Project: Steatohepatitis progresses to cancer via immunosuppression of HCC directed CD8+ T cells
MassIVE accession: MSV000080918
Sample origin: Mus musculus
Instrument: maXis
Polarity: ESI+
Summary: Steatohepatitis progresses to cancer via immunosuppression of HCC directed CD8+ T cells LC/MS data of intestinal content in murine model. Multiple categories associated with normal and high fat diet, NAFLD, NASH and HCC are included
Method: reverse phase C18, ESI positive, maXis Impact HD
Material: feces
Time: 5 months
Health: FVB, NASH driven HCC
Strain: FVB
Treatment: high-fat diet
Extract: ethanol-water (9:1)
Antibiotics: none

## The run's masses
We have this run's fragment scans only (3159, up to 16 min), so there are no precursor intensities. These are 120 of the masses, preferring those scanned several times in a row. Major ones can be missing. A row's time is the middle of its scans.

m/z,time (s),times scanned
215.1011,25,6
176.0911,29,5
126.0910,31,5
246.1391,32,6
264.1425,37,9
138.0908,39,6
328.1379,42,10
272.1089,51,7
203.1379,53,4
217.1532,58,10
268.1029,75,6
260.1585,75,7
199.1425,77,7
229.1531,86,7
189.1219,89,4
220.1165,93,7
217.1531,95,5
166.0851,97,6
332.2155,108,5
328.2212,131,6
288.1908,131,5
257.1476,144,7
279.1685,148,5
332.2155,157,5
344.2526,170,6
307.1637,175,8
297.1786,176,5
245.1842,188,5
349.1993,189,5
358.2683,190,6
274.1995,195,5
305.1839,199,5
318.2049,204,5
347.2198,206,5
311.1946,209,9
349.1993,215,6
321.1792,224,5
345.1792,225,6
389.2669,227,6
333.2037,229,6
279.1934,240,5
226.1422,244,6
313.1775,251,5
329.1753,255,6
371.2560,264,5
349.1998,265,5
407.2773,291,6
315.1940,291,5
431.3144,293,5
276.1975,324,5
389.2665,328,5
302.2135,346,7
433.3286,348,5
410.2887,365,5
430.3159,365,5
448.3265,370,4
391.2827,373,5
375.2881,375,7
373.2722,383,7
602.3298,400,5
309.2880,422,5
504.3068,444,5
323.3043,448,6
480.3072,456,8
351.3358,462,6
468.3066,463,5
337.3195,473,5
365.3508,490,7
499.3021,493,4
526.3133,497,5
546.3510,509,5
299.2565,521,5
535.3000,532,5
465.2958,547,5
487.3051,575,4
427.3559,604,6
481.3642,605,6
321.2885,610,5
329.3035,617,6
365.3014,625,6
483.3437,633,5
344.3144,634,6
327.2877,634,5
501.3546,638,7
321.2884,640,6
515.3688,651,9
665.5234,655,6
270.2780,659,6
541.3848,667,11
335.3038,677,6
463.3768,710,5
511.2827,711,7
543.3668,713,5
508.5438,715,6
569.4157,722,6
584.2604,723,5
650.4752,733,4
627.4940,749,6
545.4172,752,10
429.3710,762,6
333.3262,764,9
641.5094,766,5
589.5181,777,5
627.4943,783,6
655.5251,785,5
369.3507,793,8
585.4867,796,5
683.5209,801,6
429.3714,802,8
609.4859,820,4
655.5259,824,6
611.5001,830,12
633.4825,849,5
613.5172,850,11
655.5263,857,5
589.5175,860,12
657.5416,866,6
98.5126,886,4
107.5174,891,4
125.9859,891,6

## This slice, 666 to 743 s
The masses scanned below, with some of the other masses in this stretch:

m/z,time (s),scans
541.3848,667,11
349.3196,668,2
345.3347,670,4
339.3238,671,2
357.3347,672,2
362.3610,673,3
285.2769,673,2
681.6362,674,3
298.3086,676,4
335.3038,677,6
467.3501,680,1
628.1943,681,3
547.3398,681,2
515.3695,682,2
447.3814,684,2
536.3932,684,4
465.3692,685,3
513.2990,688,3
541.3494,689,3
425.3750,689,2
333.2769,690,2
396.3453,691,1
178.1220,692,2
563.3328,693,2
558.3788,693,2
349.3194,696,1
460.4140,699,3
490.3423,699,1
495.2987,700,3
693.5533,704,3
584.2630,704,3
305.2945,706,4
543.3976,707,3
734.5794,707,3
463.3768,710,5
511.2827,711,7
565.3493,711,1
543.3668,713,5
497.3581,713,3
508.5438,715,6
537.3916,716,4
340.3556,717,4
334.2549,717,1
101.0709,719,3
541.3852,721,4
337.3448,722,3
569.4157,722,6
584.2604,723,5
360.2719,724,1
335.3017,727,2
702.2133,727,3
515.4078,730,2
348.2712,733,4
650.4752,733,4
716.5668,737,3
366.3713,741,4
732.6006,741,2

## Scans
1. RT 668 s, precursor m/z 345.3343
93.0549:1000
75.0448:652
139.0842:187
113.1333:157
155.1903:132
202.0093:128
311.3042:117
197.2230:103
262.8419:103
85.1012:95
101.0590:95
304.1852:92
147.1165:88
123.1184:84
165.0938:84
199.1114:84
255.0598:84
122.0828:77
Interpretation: Tentatively the lipid MG O-18:0 (C21H44O3, [M+H]+). Confidence 0.65.
Assigned peaks:
m/z 113.1333 C8H17+
m/z 101.0590 C5H9O2+
m/z 93.0549 C3H9O3+
m/z 85.1012 C6H13+
m/z 75.0448 C3H7O2+

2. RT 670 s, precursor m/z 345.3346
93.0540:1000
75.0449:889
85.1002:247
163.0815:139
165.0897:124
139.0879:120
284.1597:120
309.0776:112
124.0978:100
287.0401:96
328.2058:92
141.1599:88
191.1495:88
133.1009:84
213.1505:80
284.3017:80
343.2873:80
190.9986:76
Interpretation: Likely the lipid MG O-18:0 (C21H44O3, [M+H]+). Confidence 0.86.
Assigned peaks:
m/z 93.0540 C3H9O3+
m/z 85.1002 C6H13+
m/z 75.0449 C3H7O2+

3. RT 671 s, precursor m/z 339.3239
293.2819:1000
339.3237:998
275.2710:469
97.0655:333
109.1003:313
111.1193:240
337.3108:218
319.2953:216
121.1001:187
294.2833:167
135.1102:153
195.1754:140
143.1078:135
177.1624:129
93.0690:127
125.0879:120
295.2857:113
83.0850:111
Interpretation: Tentatively the lipid FA 20:1 ethyl ester (C22H42O2, [M+H]+). Confidence 0.57.
Assigned peaks:
m/z 339.3237 precursor
m/z 293.2819 C20H37O+
m/z 275.2710 C20H35+
m/z 177.1624 C13H21+
m/z 121.1001 C9H13+
m/z 109.1003 C8H13+
m/z 97.0655 C6H9O+
m/z 93.0690 C7H9+
m/z 83.0850 C6H11+

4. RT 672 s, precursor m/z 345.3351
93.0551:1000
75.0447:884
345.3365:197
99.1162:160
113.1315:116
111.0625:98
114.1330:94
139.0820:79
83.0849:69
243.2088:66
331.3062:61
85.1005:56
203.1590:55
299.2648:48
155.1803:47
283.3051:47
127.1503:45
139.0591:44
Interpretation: Likely the lipid MG O-18:0 (C21H44O3, [M+H]+). This scan alone may not settle the call. Confidence 0.80.
Assigned peaks:
m/z 345.3365 precursor
m/z 113.1315 C8H17+
m/z 99.1162 C7H15+
m/z 93.0551 C3H9O3+
m/z 85.1005 C6H13+
m/z 83.0849 C6H11+
m/z 75.0447 C3H7O2+

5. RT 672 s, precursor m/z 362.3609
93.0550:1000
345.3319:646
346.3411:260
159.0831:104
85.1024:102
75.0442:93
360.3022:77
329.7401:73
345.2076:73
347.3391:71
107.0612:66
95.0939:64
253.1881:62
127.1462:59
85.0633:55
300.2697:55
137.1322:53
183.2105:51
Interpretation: Elutes with scan 2, and together they fit one molecule, C21H44O3, as [M+H]+ there and [M+NH4]+ here. That would make the ion C21H48NO3+.

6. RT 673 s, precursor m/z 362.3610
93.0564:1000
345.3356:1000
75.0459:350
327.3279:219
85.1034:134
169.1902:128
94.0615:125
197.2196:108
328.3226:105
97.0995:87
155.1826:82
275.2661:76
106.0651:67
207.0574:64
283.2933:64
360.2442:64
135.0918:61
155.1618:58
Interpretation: Appears at about the same time as scan 2, and the two masses fit one molecule, C21H44O3, as [M+H]+ there and [M+NH4]+ here. The ion is then C21H48NO3+.

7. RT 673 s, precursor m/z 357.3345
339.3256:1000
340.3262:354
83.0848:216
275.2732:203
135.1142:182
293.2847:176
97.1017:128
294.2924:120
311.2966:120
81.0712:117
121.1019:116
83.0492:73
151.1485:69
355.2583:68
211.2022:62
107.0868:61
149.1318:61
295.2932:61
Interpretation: C22H45O3+; most likely C22H44O3 as [M+H]+. No structure assigned. Confidence 0.99.
Ranked candidates for C22H44O3 [M+H]+:
15% ethyl 3-hydroxy-10,17-dimethyloctadecanoate, CCOC(=O)CC(O)CCCCCCC(C)CCCCCCC(C)C
7% ethyl 3-hydroxyicosanoate, CCCCCCCCCCCCCCCCCC(O)CC(=O)OCC
4% ethyl 12-hydroxyicosanoate, CCCCCCCCC(O)CCCCCCCCCCC(=O)OCC
74% other
Assigned peaks:
m/z 339.3256 C22H43O2+
m/z 293.2847 C20H37O+
m/z 275.2732 C20H35+
m/z 151.1485 C11H19+
m/z 149.1318 C11H17+
m/z 121.1019 C9H13+
m/z 97.1017 C7H13+
m/z 83.0848 C6H11+
m/z 83.0492 C5H7O+

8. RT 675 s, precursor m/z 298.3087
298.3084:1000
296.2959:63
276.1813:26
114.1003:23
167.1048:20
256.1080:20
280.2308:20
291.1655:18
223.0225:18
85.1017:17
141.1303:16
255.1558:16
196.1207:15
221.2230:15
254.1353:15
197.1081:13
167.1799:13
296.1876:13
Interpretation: Ion formula C19H40NO+; adduct and structure open.

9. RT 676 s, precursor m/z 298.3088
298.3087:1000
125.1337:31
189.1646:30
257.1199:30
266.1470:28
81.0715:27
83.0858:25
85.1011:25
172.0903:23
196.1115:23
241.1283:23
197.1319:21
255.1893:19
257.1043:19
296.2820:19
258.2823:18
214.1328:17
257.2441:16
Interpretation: Ion formula C19H40NO+; adduct and structure open.

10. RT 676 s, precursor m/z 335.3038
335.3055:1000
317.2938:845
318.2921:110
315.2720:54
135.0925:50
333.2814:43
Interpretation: Ion formula probably C21H39N2O+. This scan alone may not settle the call. Confidence 0.81.
Ranked candidates for C21H38N2O [M+H]+:
10% 1-(1H-imidazol-2-yl)-2-tetradecylcyclobutan-1-ol, CCCCCCCCCCCCCCC1CCC1(O)c1ncc[nH]1
6% 1-(1H-imidazol-5-yl)-2-tetradecylcyclobutan-1-ol, CCCCCCCCCCCCCCC1CCC1(O)c1cnc[nH]1
84% other
Assigned peaks:
m/z 335.3055 precursor
m/z 317.2938 C21H37N2+
m/z 135.0925 C8H11N2+

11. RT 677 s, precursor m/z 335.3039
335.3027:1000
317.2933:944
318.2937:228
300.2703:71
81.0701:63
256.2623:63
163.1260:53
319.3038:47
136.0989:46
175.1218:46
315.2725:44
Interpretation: Ion formula probably C21H39N2O+. This scan alone may not settle the call. Confidence 0.81.
Ranked candidates for C21H38N2O [M+H]+:
10% 1-(1H-imidazol-2-yl)-2-tetradecylcyclobutan-1-ol, CCCCCCCCCCCCCCC1CCC1(O)c1ncc[nH]1
6% 1-(1H-imidazol-5-yl)-2-tetradecylcyclobutan-1-ol, CCCCCCCCCCCCCCC1CCC1(O)c1cnc[nH]1
84% other
Assigned peaks:
m/z 335.3027 precursor
m/z 317.2933 C21H37N2+
m/z 256.2623 C16H34NO+
m/z 175.1218 C11H15N2+
m/z 81.0701 C6H9+

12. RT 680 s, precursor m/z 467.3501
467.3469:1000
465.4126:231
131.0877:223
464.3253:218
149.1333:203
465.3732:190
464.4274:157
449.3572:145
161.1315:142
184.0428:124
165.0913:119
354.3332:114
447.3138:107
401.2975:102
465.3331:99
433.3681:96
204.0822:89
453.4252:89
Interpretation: Ion formula probably C29H48NaO3+. Another ion of the same compound would help confirm this.

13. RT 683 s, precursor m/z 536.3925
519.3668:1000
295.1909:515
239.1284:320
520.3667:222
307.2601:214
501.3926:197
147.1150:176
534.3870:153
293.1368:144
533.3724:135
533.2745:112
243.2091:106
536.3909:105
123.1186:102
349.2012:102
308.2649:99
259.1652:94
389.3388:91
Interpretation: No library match. No confident formula. Precursor loses NH3 to 519.3668.

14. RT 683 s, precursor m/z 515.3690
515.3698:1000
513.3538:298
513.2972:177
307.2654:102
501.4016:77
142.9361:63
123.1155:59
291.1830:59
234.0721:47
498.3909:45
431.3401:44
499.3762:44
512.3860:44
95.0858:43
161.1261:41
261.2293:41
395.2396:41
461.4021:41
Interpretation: Ion formula probably C30H52NaO5+. Another ion of the same compound would help confirm this.

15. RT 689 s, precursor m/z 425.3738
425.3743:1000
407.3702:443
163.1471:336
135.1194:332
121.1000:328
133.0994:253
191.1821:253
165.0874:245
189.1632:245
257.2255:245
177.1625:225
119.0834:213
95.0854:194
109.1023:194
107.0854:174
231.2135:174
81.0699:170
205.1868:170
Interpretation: Ion formula C30H49O+; adduct and structure open.

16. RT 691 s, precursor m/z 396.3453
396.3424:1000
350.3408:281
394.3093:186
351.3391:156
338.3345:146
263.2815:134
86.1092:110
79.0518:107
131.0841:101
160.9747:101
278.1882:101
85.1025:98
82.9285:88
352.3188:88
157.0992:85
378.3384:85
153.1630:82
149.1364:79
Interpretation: Ion formula probably C24H46NO3+.

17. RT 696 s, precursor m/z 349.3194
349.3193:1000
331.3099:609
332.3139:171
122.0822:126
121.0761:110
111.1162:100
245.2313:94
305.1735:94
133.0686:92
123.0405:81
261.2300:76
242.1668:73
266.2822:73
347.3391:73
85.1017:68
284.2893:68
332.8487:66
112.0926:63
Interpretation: Ion formula probably C22H41N2O+. Confidence 0.84.
Assigned peaks:
m/z 349.3193 precursor
m/z 331.3099 C22H39N2+
m/z 266.2822 C18H36N+
m/z 261.2300 C17H29N2+
m/z 121.0761 C7H9N2+
m/z 111.1162 C8H15+
m/z 85.1017 C6H13+

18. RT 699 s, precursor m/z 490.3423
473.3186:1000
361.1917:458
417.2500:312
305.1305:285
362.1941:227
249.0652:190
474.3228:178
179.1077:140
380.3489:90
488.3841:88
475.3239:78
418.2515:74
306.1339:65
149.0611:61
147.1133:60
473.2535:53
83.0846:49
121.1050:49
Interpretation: Ion formula probably C29H49NO3P+. Another ion of the same compound would help confirm this. Confidence 0.68.
Assigned peaks:
m/z 473.3186 C29H46O3P+
m/z 361.1917 C21H30O3P+
m/z 305.1305 C17H22O3P+
m/z 249.0652 C13H14O3P+
m/z 83.0846 C6H11+

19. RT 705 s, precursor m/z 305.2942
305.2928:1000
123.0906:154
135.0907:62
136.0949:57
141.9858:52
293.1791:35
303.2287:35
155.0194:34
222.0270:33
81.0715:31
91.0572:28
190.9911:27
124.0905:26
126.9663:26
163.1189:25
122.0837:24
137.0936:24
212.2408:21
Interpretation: Ion formula probably C20H37N2+.

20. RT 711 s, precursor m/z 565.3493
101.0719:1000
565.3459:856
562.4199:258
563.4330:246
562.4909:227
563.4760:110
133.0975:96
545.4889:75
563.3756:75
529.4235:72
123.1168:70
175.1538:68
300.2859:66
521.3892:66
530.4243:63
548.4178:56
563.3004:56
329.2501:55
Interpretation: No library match. No confident formula. By mass alone: 123.1168 C9H15+, 101.0719 C4H9N2O+.

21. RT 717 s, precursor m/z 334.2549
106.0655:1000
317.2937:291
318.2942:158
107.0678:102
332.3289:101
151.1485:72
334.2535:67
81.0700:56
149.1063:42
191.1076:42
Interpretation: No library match. Tentative formulas, best first: C17H36NO5+ 0.10. By mass alone: 151.1485 C11H19+, 106.0655 C7H8N+, 81.0700 C6H9+.

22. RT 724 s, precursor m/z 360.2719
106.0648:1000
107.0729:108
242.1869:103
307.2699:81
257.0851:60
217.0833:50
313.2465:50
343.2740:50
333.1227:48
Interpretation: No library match. Tentative formulas, best first: C19H38NO5+ 0.25. By mass alone: 106.0648 C7H8N+.

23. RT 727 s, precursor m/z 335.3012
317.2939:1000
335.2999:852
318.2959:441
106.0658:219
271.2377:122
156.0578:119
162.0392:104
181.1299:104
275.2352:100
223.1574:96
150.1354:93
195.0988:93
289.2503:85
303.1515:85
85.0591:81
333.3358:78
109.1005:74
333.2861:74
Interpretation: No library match. No confident formula. By mass alone: 109.1005 C8H13+, 106.0658 C7H8N+.

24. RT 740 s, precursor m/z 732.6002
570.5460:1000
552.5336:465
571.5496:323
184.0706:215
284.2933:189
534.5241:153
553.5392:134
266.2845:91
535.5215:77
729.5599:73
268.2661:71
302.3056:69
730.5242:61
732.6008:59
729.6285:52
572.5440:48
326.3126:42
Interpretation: C41H82NO9+; most likely C41H81NO9 as [M+H]+. No structure assigned. Confidence 0.96.
Assigned peaks:
m/z 732.6008 precursor
m/z 570.5460 C35H72NO4+
m/z 552.5336 C35H70NO3+
m/z 535.5215 C39H67+
m/z 534.5241 C35H68NO2+
m/z 302.3056 C18H40NO2+
m/z 284.2933 C18H38NO+
m/z 266.2845 C18H36N+

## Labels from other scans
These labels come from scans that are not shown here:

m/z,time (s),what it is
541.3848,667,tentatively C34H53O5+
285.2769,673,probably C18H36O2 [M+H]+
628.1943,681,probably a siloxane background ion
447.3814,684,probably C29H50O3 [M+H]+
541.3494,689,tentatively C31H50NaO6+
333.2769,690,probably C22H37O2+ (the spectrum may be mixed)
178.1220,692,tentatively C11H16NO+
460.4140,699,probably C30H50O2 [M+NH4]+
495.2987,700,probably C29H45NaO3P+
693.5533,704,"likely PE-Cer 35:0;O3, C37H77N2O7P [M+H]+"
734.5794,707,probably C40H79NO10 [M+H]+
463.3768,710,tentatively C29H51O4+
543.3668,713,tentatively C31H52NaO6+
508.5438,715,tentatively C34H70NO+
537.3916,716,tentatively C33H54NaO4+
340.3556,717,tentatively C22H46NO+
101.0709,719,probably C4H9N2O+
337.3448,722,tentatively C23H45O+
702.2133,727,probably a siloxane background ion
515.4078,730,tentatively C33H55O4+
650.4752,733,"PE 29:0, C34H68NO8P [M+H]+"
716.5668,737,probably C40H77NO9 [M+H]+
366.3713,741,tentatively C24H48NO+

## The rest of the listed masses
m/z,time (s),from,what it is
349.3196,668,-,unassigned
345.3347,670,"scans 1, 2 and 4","likely MG O-18:0, C21H44O3 [M+H]+"
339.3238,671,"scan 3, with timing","tentatively FA 20:1 ethyl ester, C22H42O2 [M+H]+, though it may just be [M+H-H2O]+ of the molecule that gives 357.3347 (C22H44O3)"
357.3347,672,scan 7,probably C22H44O3 [M+H]+
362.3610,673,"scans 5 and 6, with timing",probably [M+NH4]+ of the molecule that gives 345.3347 (likely MG O-18:0)
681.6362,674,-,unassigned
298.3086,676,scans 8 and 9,probably C19H40NO+
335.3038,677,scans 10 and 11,tentatively C21H39N2O+
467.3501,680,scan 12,tentatively C29H48NaO3+
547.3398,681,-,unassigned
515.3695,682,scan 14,tentatively C30H52NaO5+
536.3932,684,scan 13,unassigned
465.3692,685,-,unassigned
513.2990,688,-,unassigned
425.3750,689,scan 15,probably C30H49O+
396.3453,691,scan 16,tentatively C24H46NO3+
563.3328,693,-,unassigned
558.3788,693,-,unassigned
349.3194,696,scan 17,tentatively C22H41N2O+
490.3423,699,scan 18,tentatively C29H49NO3P+
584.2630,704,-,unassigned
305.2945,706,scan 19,tentatively C20H37N2+
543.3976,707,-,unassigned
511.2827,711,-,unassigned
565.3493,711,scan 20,unassigned
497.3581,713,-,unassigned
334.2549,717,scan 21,unassigned
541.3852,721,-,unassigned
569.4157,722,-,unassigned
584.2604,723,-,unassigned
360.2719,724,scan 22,unassigned
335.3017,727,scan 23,unassigned
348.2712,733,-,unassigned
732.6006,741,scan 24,probably C41H81NO9 [M+H]+

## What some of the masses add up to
- At 670 s, 2 masses probably come from one molecule, likely MG O-18:0 (C21H44O3): 345.3347 [M+H]+ and 362.3610 [M+NH4]+.